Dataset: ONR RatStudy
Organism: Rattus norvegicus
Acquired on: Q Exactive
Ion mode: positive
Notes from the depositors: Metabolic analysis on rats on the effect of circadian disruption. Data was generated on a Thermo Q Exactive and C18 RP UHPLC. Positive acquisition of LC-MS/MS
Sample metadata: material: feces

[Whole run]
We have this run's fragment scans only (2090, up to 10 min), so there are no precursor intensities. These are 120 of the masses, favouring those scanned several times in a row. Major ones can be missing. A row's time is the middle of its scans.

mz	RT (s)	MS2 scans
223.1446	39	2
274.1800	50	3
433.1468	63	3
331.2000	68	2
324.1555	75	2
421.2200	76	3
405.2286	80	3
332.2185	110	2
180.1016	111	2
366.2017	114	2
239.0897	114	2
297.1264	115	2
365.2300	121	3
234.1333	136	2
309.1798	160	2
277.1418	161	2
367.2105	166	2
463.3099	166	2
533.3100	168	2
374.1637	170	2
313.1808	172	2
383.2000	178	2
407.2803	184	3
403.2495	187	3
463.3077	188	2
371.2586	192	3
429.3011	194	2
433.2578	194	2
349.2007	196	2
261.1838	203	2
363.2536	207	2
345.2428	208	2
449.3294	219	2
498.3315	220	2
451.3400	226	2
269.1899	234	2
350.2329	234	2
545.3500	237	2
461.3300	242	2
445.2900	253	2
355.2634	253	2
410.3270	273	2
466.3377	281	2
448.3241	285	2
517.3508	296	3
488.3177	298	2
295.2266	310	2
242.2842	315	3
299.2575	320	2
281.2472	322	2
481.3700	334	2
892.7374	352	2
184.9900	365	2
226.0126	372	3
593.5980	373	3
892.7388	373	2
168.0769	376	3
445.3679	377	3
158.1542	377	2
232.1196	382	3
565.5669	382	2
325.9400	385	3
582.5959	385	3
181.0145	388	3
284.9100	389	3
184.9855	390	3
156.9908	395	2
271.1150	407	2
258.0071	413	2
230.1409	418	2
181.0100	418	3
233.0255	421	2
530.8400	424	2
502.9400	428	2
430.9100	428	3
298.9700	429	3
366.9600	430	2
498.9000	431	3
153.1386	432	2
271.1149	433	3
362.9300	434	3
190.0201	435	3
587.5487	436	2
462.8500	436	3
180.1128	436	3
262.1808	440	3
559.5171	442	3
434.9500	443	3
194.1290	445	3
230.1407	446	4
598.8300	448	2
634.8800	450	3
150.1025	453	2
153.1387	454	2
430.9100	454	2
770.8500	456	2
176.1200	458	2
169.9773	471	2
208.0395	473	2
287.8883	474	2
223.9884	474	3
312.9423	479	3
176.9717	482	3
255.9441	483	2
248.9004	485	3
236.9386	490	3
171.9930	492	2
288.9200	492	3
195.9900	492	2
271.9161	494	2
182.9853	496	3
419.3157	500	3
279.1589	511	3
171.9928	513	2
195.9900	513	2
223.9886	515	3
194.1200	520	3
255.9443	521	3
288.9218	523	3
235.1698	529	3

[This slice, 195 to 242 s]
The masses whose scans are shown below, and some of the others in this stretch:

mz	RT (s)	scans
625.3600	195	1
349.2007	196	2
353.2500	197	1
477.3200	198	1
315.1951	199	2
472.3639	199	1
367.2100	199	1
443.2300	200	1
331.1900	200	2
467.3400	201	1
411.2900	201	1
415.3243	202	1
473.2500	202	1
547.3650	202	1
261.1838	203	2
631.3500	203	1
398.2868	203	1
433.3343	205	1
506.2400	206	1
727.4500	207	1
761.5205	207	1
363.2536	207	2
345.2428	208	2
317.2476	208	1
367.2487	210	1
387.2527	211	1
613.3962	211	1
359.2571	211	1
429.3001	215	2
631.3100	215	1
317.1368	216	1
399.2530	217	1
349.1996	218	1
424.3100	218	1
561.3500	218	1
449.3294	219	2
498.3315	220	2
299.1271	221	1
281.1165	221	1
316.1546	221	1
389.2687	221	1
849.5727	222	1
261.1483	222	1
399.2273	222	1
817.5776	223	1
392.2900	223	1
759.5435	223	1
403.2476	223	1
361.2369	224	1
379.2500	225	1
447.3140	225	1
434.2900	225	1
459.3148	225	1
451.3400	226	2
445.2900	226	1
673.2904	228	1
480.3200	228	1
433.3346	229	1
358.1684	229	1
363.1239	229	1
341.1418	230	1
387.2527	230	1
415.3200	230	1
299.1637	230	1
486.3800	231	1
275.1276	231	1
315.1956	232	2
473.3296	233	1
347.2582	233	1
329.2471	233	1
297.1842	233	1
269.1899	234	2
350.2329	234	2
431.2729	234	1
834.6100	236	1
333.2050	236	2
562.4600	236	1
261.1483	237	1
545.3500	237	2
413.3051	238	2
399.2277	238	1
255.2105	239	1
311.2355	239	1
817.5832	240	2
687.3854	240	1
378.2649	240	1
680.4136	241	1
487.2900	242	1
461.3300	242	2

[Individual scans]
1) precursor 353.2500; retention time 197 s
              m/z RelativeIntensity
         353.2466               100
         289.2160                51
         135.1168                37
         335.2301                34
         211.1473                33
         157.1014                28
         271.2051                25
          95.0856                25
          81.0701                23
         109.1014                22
Ion formula probably C24H33O2+. A better scan would help confirm this.
Peaks: 353.2466 C24H33O2+ (precursor); 289.2160 C19H29O2+ (C5H4 lost); 271.2051 C19H27O+ (C5H6O lost); 211.1473 C16H19+; 157.1014 C12H13+; 135.1168 C10H15+; 109.1014 C8H13+; 95.0856 C7H11+; 81.0701 C6H9+

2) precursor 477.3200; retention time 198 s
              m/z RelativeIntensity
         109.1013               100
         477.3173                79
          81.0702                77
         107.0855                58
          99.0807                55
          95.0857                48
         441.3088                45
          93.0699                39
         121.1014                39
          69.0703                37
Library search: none. Ranked ion formulas (unconfirmed): C28H45O6+, score 0.46. Small ions: 109.1013 C8H13+, 107.0855 C8H11+, 95.0857 C7H11+, 93.0699 C7H9+, 81.0702 C6H9+, 69.0703 C5H9+.

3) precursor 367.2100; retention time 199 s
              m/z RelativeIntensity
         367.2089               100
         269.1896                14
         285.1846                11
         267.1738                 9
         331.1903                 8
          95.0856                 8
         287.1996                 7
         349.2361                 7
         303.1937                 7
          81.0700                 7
Ion formula probably C20H31O6+. A better scan would help confirm this.
Peaks: 367.2089 C20H31O6+ (precursor); 331.1903 C20H27O4+ (2 H2O lost); 303.1937 C19H27O3+ (CH2O2 + H2O lost); 287.1996 C19H27O2+ (CH4O4 lost); 285.1846 C19H25O2+; 269.1896 C19H25O+; 267.1738 C19H23O+; 95.0856 C7H11+; 81.0700 C6H9+

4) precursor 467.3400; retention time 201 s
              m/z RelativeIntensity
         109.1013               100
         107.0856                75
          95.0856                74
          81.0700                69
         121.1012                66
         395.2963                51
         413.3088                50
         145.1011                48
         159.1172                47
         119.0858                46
Ion formula probably C27H47O6+. A better scan would help confirm this.
Peaks: 395.2963 C27H39O2+; 159.1172 C12H15+; 145.1011 C11H13+; 119.0858 C9H11+; 109.1013 C8H13+; 107.0856 C8H11+; 95.0856 C7H11+; 81.0700 C6H9+

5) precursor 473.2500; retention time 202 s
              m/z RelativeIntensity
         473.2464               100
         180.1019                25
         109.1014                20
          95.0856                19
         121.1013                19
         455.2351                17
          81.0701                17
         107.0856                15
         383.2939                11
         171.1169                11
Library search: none. Ranked ion formulas (unconfirmed): C22H37N2O9+, score 0.11. Small ions: 171.1169 C13H15+, 109.1014 C8H13+, 107.0856 C8H11+, 95.0856 C7H11+, 81.0701 C6H9+.

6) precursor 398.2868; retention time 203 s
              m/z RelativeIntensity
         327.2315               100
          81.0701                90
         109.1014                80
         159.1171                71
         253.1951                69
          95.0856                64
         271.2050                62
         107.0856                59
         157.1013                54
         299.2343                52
Ion C22H40NO5+, likely [M+NH4]+ of C22H36O5; structure open. Likely class: Steroids and steroid derivatives.
Peaks: 327.2315 C22H31O2+; 271.2050 C19H27O+; 253.1951 C19H25+; 159.1171 C12H15+; 157.1013 C12H13+; 109.1014 C8H13+; 107.0856 C8H11+; 95.0856 C7H11+; 81.0701 C6H9+
Chance of each structure for C22H36O5 [M+NH4]+: Dinorhyocholic acid, CC(C(=O)O)C1CCC2C3C(O)C(O)C4CC(O)CCC4(C)C3CCC12C (11%); Dinoravicholic acid, CC(C(=O)O)C1C(O)CC2C3C(O)CC4CC(O)CCC4(C)C3CCC21C (7%); CC(C(=O)O)C1CCC2C3CCC4CC(O)(O)CCC4(C)C3CC(O)C12C (4%); not listed (78%)

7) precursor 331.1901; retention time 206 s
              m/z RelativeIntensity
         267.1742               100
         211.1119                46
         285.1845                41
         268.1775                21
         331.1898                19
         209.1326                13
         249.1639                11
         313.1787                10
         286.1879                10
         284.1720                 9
[M+H]+ of C20H26O4; a weak lead is 15-Hydroxy-7-oxodehydroabietic acid, CC(C)(O)c1ccc2c(c1)C(=O)CC1C(C)(C(=O)O)CCCC21C or something close to it. Likely class: Prenol lipids.
Peaks: 331.1898 C20H27O4+ (precursor); 313.1787 C20H25O3+ (H2O lost); 285.1845 C19H25O2+ (CH2O2 lost); 267.1742 C19H23O+ (CH2O2 + H2O lost); 249.1639 C19H21+; 211.1119 C15H15O+; 209.1326 C16H17+
Chance of each structure for C20H26O4 [M+H]+: 15-Hydroxy-7-oxodehydroabietic acid, CC(C)(O)c1ccc2c(c1)C(=O)CC1C(C)(C(=O)O)CCCC21C (12%); C=C(CO)c1ccc2c(c1)C(O)CC1C(C)(C(=O)O)CCCC21C (12%); not listed (76%)

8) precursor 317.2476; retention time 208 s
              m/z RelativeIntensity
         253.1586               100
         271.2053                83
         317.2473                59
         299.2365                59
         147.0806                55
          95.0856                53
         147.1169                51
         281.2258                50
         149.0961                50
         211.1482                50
Ion formula C21H33O2+; adduct and structure open.
Peaks: 317.2473 C21H33O2+ (precursor); 299.2365 C21H31O+ (H2O lost); 281.2258 C21H29+ (2 H2O lost); 271.2053 C19H27O+ (C2H6O lost); 149.0961 C10H13O+; 147.1169 C11H15+; 147.0806 C10H11O+; 95.0856 C7H11+

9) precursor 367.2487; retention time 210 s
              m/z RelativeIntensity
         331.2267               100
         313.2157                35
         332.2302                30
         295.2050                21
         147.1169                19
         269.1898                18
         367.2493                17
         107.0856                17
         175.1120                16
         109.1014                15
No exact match. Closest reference: aphidicolin, CC1(CO)C(O)CCC2(C)C1CCC1CC3CC12CCC3(O)CO ([M+H-H2O]+ 321.2424), shifted by +46.0055 (+CH2O2). Ion formula C21H35O5+. Treat the relationship as a lead only.
Peaks: 367.2493 C21H35O5+ (precursor); 331.2267 C21H31O3+ (2 H2O lost); 313.2157 C21H29O2+ (3 H2O lost); 175.1120 C12H15O+; 147.1169 C11H15+; 109.1014 C8H13+; 107.0856 C8H11+

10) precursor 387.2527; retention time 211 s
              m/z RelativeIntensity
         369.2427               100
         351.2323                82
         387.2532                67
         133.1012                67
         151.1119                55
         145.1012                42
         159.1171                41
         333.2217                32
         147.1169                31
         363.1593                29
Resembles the [M+H]+ spectrum of Carda-5,20(22)-dienolide, 3,14-dihydroxy-, (3beta,9xi)- (CC12CCC(O)CC1=CCC1C2CCC2(C)C(C3=CC(=O)OC3)CCC12O, m/z 373.2373); the precursor differs by +CH2. Likely C24H34O4, observed as [M+H]+. The link is tentative.
Peaks: 387.2532 C24H35O4+ (precursor); 369.2427 C24H33O3+ (H2O lost); 351.2323 C24H31O2+ (2 H2O lost); 333.2217 C24H29O+ (3 H2O lost); 159.1171 C12H15+; 147.1169 C11H15+; 145.1012 C11H13+; 133.1012 C10H13+

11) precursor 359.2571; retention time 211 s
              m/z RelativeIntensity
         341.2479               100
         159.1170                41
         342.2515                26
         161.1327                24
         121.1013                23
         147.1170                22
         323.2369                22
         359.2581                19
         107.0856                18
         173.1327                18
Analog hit: 1beta,3alpha,7alpha-Trihydroxy-5beta-cholan-24-oic Acid | CC(CCC(=O)O)C1CCC2C3C(O)CC4CC(O)CC(O)C4(C)C3CCC12C | [M+H-2H2O]+ | delta -14.0157 | -CH2. That gives C23H35O3+. The scaffold is a hypothesis.
Peaks: 359.2581 C23H35O3+ (precursor); 341.2479 C23H33O2+ (H2O lost); 323.2369 C23H31O+ (2 H2O lost); 173.1327 C13H17+; 161.1327 C12H17+; 159.1170 C12H15+; 147.1170 C11H15+; 107.0856 C8H11+

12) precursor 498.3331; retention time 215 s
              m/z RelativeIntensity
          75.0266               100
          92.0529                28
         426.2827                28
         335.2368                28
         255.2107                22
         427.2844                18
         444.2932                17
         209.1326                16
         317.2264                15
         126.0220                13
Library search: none. Formula: undetermined.

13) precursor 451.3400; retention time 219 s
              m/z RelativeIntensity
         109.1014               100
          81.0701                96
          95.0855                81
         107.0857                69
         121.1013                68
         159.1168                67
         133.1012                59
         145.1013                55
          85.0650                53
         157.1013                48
Ion formula probably C27H47O5+. A better scan would help confirm this.
Peaks: 159.1168 C12H15+; 157.1013 C12H13+; 145.1013 C11H13+; 133.1012 C10H13+; 109.1014 C8H13+; 107.0857 C8H11+; 95.0855 C7H11+; 85.0650 C5H9O+; 81.0701 C6H9+

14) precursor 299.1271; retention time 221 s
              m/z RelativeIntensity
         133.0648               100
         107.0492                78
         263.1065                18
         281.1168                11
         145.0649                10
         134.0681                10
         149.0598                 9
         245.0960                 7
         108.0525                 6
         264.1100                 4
Level 2: Enterolactone | C18H18O4 | [M+H]+ | O=C1OCC(Cc2cccc(O)c2)C1Cc1cccc(O)c1. (Furanoid lignans).
Peaks: 281.1168 C18H17O3+ (H2O lost); 263.1065 C18H15O2+ (2 H2O lost); 245.0960 C18H13O+ (3 H2O lost); 149.0598 C9H9O2+; 145.0649 C10H9O+; 133.0648 C9H9O+; 107.0492 C7H7O+ (piece *Cc1cccc(O)c1)

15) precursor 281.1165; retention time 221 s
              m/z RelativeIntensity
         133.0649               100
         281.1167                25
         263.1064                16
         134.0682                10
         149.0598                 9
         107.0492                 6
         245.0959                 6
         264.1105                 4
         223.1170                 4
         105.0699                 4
Elutes with scan 14, and the two masses fit one molecule, C18H18O4, as [M+H]+ there and [M+H-H2O]+ here. So this ion is probably C18H17O3+.
Peaks: 281.1167 C18H17O3+ (precursor); 263.1064 C18H15O2+ (H2O lost); 245.0959 C18H13O+ (2 H2O lost); 149.0598 C9H9O2+; 133.0649 C9H9O+; 107.0492 C7H7O+

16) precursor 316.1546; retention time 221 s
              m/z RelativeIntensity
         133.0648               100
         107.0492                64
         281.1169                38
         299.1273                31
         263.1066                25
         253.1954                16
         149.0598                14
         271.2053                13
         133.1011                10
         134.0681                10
Elutes with scan 14, and together they fit one molecule, C18H18O4, as [M+H]+ there and [M+NH4]+ here. That would make the ion C18H22NO4+.
Peaks: 299.1273 C18H19O4+ (NH3 lost); 281.1169 C18H17O3+ (H2O + NH3 lost); 263.1066 C18H15O2+ (2 H2O + NH3 lost); 149.0598 C9H9O2+; 133.1011 C10H13+; 133.0648 C9H9O+; 107.0492 C7H7O+

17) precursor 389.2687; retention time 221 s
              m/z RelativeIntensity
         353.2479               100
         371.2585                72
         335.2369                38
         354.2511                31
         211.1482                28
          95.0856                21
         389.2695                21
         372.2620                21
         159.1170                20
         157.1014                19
Ion formula C24H37O4+; adduct and structure open. Likely class: Steroids and steroid derivatives.
Peaks: 389.2695 C24H37O4+ (precursor); 371.2585 C24H35O3+ (H2O lost); 353.2479 C24H33O2+ (2 H2O lost); 335.2369 C24H31O+ (3 H2O lost); 211.1482 C16H19+; 159.1170 C12H15+; 157.1014 C12H13+; 95.0856 C7H11+

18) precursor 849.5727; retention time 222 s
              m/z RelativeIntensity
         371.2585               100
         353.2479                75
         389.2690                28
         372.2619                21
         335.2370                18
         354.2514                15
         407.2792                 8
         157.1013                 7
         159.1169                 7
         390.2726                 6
Ion formula C48H81O12+; adduct and structure open. Likely class: Steroids and steroid derivatives.
Peaks: 407.2792 C24H39O5+; 389.2690 C24H37O4+; 371.2585 C24H35O3+; 353.2479 C24H33O2+; 335.2370 C24H31O+; 159.1169 C12H15+; 157.1013 C12H13+

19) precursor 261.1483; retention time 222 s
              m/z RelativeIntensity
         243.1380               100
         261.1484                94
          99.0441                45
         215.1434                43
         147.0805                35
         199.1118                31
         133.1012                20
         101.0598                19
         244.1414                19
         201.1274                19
Ion formula C16H21O3+; adduct and structure open.
Peaks: 261.1484 C16H21O3+ (precursor); 243.1380 C16H19O2+ (H2O lost); 215.1434 C15H19O+ (CH2O2 lost); 201.1274 C14H17O+ (C2H4O2 lost); 199.1118 C14H15O+ (C2H6O2 lost); 147.0805 C10H11O+; 133.1012 C10H13+; 101.0598 C5H9O2+; 99.0441 C5H7O2+

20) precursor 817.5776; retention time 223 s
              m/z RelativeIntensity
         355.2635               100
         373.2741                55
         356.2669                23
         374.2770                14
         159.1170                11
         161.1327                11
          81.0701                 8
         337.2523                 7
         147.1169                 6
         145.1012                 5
Ion formula probably C48H81O10+.
Peaks: 373.2741 C24H37O3+; 355.2635 C24H35O2+; 337.2523 C24H33O+; 161.1327 C12H17+; 159.1170 C12H15+; 147.1169 C11H15+; 145.1012 C11H13+; 81.0701 C6H9+

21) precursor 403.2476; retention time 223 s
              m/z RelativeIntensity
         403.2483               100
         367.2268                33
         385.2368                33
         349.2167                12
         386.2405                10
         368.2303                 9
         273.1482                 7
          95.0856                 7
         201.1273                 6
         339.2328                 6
Ion formula C24H35O5+; adduct and structure open.
Peaks: 403.2483 C24H35O5+ (precursor); 385.2368 C24H33O4+ (H2O lost); 367.2268 C24H31O3+ (2 H2O lost); 349.2167 C24H29O2+ (3 H2O lost); 339.2328 C23H31O2+ (CH2O2 + H2O lost); 273.1482 C17H21O3+; 201.1273 C14H17O+; 95.0856 C7H11+

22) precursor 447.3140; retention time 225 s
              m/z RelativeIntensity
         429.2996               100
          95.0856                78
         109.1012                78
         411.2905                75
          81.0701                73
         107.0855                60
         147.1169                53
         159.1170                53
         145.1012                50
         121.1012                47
Ion formula C27H43O5+; adduct and structure open. Likely class: Steroids and steroid derivatives.
Peaks: 429.2996 C27H41O4+ (H2O lost); 411.2905 C27H39O3+ (2 H2O lost); 159.1170 C12H15+; 147.1169 C11H15+; 145.1012 C11H13+; 109.1012 C8H13+; 107.0855 C8H11+; 95.0856 C7H11+; 81.0701 C6H9+

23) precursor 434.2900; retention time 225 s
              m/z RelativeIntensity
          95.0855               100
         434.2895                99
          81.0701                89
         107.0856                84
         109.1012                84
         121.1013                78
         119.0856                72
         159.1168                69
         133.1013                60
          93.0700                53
Ion formula C25H40NO5+; adduct and structure open. A better scan would help confirm this.
Peaks: 434.2895 C25H40NO5+ (precursor); 159.1168 C12H15+; 133.1013 C10H13+; 119.0856 C9H11+; 109.1012 C8H13+; 107.0856 C8H11+; 95.0855 C7H11+; 93.0700 C7H9+; 81.0701 C6H9+

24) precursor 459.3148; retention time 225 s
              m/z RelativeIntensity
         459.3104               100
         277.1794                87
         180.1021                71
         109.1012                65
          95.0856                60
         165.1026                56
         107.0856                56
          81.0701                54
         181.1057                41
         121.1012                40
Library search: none. Formula: undetermined. Small ions: 109.1012 C8H13+, 107.0856 C8H11+, 95.0856 C7H11+, 81.0701 C6H9+.

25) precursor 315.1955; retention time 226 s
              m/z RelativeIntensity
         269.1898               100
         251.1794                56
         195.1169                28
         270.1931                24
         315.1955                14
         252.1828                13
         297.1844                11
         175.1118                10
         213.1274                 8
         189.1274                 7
Ion formula C20H27O3+; adduct and structure open. Likely class: Prenol lipids.
Peaks: 315.1955 C20H27O3+ (precursor); 297.1844 C20H25O2+ (H2O lost); 269.1898 C19H25O+ (CH2O2 lost); 251.1794 C19H23+ (CH2O2 + H2O lost); 213.1274 C15H17O+; 195.1169 C15H15+; 189.1274 C13H17O+; 175.1118 C12H15O+

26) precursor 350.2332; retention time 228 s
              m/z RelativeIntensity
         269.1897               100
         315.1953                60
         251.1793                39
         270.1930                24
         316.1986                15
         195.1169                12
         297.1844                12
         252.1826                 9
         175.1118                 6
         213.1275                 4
[M+NH4]+ of C20H28O4; a weak lead is CC(C)(O)c1ccc2c(c1)C(O)CC1C(C)(C(=O)O)CCCC21C or something close to it.
Peaks: 315.1953 C20H27O3+ (H2O + NH3 lost); 297.1844 C20H25O2+ (2 H2O + NH3 lost); 269.1897 C19H25O+; 251.1793 C19H23+; 175.1118 C12H15O+
Chance of each structure for C20H28O4 [M+NH4]+: CC(C)(O)c1ccc2c(c1)C(O)CC1C(C)(C(=O)O)CCCC21C (28%); CC(CO)c1ccc2c(c1)C(O)CC1C(C)(C(=O)O)CCCC21C (12%); 1beta,7beta-Dihydroxydehydroabietic acid, CC(C)c1ccc2c(c1)C(O)CC1C(C)(C(=O)O)CCC(O)C21C (5%); CC(C)(O)c1ccc2c(c1)CCC1C(C)(C(=O)O)CCC(O)C21C (3%); CC(O)(CO)c1ccc2c(c1)CCC1C(C)(C(=O)O)CCCC21C (3%); not listed (49%)

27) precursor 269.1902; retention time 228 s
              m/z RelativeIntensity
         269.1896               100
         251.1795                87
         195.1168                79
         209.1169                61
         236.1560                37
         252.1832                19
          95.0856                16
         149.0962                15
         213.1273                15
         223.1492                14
Ion formula probably C19H25O+.
Peaks: 269.1896 C19H25O+ (precursor); 251.1795 C19H23+ (H2O lost); 236.1560 C18H20+•; 223.1492 C17H19+ (C2H6O lost); 213.1273 C15H17O+ (C4H8 lost); 195.1168 C15H15+ (C4H10O lost); 149.0962 C10H13O+; 95.0856 C7H11+

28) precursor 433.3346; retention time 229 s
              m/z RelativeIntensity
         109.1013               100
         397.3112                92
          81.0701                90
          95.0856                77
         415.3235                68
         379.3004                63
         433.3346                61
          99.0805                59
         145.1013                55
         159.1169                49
Ion formula C27H45O4+; adduct and structure open. Likely class: Steroids and steroid derivatives.
Peaks: 433.3346 C27H45O4+ (precursor); 415.3235 C27H43O3+ (H2O lost); 397.3112 C27H41O2+ (2 H2O lost); 379.3004 C27H39O+ (3 H2O lost); 159.1169 C12H15+; 145.1013 C11H13+; 109.1013 C8H13+; 99.0805 C6H11O+; 95.0856 C7H11+; 81.0701 C6H9+

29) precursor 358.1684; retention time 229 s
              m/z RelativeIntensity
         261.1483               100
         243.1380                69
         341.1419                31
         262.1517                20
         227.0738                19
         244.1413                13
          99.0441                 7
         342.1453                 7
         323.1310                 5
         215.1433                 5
Ion C17H28NO5S+, likely [M+NH4]+ of C17H24O5S; structure open.
Peaks: 341.1419 C17H25O5S+ (NH3 lost); 323.1310 C17H23O4S+ (H2O + NH3 lost); 261.1483 C16H21O3+; 243.1380 C16H19O2+; 227.0738 C11H15O3S+; 215.1433 C15H19O+; 99.0441 C5H7O2+

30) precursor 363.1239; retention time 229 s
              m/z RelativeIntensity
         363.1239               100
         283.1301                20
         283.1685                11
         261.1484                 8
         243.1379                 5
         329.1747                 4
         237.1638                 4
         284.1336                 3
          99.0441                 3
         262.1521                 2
Elutes with scan 29, and together they fit one molecule, C17H24O5S, as [M+NH4]+ there and [M+Na]+ here. That would make the ion C17H24NaO5S+.
Peaks: 363.1239 C17H24NaO5S+ (precursor); 283.1685 C17H24NaO2+ (SO3 lost); 283.1301 C16H20NaO3+ (CH4O2S lost); 261.1484 C16H21O3+; 99.0441 C5H7O2+

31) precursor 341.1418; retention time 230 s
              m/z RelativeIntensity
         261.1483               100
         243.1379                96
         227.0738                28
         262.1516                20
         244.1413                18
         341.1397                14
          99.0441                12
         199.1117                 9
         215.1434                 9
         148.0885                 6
Appears at about the same time as scan 29, and the two masses fit one molecule, C17H24O5S, as [M+NH4]+ there and [M+H]+ here. The ion is then C17H25O5S+.
Peaks: 341.1397 C17H25O5S+ (precursor); 261.1483 C16H21O3+ (CH4O2S lost); 243.1379 C16H19O2+; 227.0738 C11H15O3S+; 215.1434 C15H19O+; 199.1117 C14H15O+; 99.0441 C5H7O2+

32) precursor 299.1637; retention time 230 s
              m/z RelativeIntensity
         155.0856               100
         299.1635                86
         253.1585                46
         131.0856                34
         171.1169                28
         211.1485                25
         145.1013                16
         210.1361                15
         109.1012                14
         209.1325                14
Ion formula C19H23O3+; adduct and structure open.
Peaks: 299.1635 C19H23O3+ (precursor); 253.1585 C18H21O+ (CH2O2 lost); 211.1485 C16H19+ (C3H4O3 lost); 209.1325 C16H17+ (C3H6O3 lost); 171.1169 C13H15+; 155.0856 C12H11+; 145.1013 C11H13+; 131.0856 C10H11+; 109.1012 C8H13+
Chance of each structure for C19H22O3 [M+H]+: CC(=O)c1ccc2c(c1)C1C(=O)OCC3(C)CCCC2(C)C13 (7%); CC(C)c1ccc2c(c1)C(=O)CC1C3(C)CCCC21OC3=O (4%); not listed (89%)

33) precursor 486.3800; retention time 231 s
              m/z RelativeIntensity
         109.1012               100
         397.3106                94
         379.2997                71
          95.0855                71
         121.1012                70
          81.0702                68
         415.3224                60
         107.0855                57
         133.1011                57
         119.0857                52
Ion C27H52NO6+, likely [M+NH4]+ of C27H48O6; structure open. Likely class: Steroids and steroid derivatives.
Peaks: 415.3224 C27H43O3+; 397.3106 C27H41O2+; 133.1011 C10H13+; 119.0857 C9H11+; 109.1012 C8H13+; 107.0855 C8H11+; 95.0855 C7H11+; 81.0702 C6H9+

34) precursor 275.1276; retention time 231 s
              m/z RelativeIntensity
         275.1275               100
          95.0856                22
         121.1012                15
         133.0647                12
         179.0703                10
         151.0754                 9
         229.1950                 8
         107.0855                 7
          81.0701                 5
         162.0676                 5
Ion formula C16H19O4+; adduct and structure open.
Peaks: 275.1275 C16H19O4+ (precursor); 179.0703 C10H11O3+ (C6H8O lost); 162.0676 C10H10O2+•; 151.0754 C9H11O2+; 133.0647 C9H9O+; 107.0855 C8H11+; 95.0856 C7H11+; 81.0701 C6H9+

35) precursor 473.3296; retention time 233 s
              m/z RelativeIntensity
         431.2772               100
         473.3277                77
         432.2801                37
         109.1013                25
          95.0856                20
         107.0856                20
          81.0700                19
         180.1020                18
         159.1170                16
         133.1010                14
Ion formula probably C29H45O5+. A better scan would help confirm this.
Peaks: 473.3277 C29H45O5+ (precursor); 431.2772 C26H39O5+ (C3H6 lost); 159.1170 C12H15+; 133.1010 C10H13+; 109.1013 C8H13+; 107.0856 C8H11+; 95.0856 C7H11+; 81.0700 C6H9+

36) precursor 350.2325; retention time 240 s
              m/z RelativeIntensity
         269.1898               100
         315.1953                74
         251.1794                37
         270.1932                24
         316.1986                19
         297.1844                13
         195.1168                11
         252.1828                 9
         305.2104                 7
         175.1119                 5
[M+NH4]+ of C20H28O4; a weak lead is CC(C)(O)c1ccc2c(c1)C(O)CC1C(C)(C(=O)O)CCCC21C or something close to it.
Peaks: 315.1953 C20H27O3+ (H2O + NH3 lost); 305.2104 C19H29O3+ (CH3NO lost); 297.1844 C20H25O2+ (2 H2O + NH3 lost); 269.1898 C19H25O+; 251.1794 C19H23+; 175.1119 C12H15O+
Chance of each structure for C20H28O4 [M+NH4]+: CC(C)(O)c1ccc2c(c1)C(O)CC1C(C)(C(=O)O)CCCC21C (28%); CC(CO)c1ccc2c(c1)C(O)CC1C(C)(C(=O)O)CCCC21C (12%); 1beta,7beta-Dihydroxydehydroabietic acid, CC(C)c1ccc2c(c1)C(O)CC1C(C)(C(=O)O)CCC(O)C21C (5%); CC(C)(O)c1ccc2c(c1)CCC1C(C)(C(=O)O)CCC(O)C21C (3%); CC(O)(CO)c1ccc2c(c1)CCC1C(C)(C(=O)O)CCCC21C (3%); not listed (49%)

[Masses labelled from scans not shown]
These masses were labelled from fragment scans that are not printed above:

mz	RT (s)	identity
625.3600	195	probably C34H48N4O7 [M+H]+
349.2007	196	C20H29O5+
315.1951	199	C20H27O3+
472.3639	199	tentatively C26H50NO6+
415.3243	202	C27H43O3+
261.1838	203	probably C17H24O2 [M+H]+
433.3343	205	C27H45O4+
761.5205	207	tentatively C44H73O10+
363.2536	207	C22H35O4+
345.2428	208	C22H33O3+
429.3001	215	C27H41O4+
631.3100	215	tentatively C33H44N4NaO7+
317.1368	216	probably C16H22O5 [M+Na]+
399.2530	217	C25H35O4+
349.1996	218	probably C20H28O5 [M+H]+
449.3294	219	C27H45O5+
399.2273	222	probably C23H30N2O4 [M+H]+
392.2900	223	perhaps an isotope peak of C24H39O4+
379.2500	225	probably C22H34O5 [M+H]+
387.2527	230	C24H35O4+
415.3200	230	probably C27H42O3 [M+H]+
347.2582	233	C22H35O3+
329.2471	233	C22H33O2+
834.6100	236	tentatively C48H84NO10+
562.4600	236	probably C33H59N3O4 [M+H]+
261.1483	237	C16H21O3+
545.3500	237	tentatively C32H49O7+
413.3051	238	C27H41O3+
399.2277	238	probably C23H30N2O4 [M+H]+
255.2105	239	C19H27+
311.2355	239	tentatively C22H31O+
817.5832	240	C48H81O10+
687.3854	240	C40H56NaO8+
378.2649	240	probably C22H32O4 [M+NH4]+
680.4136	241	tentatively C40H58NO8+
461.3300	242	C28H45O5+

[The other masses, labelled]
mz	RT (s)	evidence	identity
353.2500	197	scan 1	tentatively C24H33O2+
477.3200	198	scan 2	unassigned
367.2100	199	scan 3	tentatively C20H31O6+
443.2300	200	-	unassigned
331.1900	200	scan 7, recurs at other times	tentatively 15-Hydroxy-7-oxodehydroabietic acid or an isomer, C20H26O4 [M+H]+ (perhaps background, or a peak's tail)
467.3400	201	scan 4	tentatively C27H47O6+
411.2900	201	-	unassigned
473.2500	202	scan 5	unassigned
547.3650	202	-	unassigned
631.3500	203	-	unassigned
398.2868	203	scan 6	probably C22H36O5 [M+NH4]+
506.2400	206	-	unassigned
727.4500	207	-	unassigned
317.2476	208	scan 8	C21H33O2+
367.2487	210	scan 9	C21H35O5+
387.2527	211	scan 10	probably C24H34O4 [M+H]+
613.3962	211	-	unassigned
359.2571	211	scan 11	C23H35O3+
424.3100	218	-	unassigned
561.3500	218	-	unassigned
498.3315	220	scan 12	unassigned
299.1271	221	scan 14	putatively Enterolactone, C18H18O4 [M+H]+
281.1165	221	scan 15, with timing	probably [M+H-H2O]+ of the molecule that gives 299.1271 (putatively Enterolactone)
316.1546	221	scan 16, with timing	probably [M+NH4]+ of the molecule that gives 299.1271 (putatively Enterolactone)
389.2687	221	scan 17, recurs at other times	C24H37O4+ (perhaps background, or a peak's tail)
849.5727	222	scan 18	C48H81O12+
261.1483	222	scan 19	C16H21O3+
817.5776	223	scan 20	tentatively C48H81O10+
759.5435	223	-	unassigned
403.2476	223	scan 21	C24H35O5+
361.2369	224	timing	probably [M+H-H2O]+ of the molecule that gives 379.2500 (C22H34O5)
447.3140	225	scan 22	C27H43O5+
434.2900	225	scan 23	probably C25H40NO5+
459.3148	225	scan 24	unassigned
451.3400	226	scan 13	tentatively C27H47O5+
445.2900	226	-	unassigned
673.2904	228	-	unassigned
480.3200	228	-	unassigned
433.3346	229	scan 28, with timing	probably [M+H-2H2O]+ of the molecule that gives 486.3800 (C27H48O6)
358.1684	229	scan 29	probably C17H24O5S [M+NH4]+
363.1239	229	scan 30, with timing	probably [M+Na]+ of the molecule that gives 358.1684 (C17H24O5S)
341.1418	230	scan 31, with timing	probably [M+H]+ of the molecule that gives 358.1684 (C17H24O5S)
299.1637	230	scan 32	C19H23O3+
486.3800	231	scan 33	probably C27H48O6 [M+NH4]+
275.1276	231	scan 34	C16H19O4+
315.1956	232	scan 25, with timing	probably [M+H-H2O]+ of the molecule that gives 350.2329 (C20H28O4)
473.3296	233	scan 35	tentatively C29H45O5+
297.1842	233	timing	probably [M+H-2H2O]+ of the molecule that gives 350.2329 (C20H28O4)
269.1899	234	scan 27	tentatively C19H25O+
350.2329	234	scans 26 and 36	tentatively CC(C)(O)c1ccc2c(c1)C(O)CC1C(C)(C(=O)O)CCCC21C or an isomer, C20H28O4 [M+NH4]+
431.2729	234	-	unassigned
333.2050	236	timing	probably [M+H]+ of the molecule that gives 350.2329 (C20H28O4)
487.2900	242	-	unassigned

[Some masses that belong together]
- At 221 s, 3 masses probably come from one molecule, putatively Enterolactone (C18H18O4): 299.1271 [M+H]+, 316.1546 [M+NH4]+ and 281.1165 [M+H-H2O]+.
- At 225 s, 2 masses probably come from one molecule, C22H34O5: 379.2500 [M+H]+ and 361.2369 [M+H-H2O]+.
- At 229 s, 3 masses probably come from one molecule, C17H24O5S: 358.1684 [M+NH4]+, 341.1418 [M+H]+ and 363.1239 [M+Na]+.
- At 231 s, 2 masses probably come from one molecule, C27H48O6: 486.3800 [M+NH4]+ and 433.3346 [M+H-2H2O]+.
- At 234 s, 4 masses probably come from one molecule, tentatively CC(C)(O)c1ccc2c(c1)C(O)CC1C(C)(C(=O)O)CCCC21C or an isomer (C20H28O4): 350.2329 [M+NH4]+, 333.2050 [M+H]+, 315.1956 [M+H-H2O]+ and 297.1842 [M+H-2H2O]+.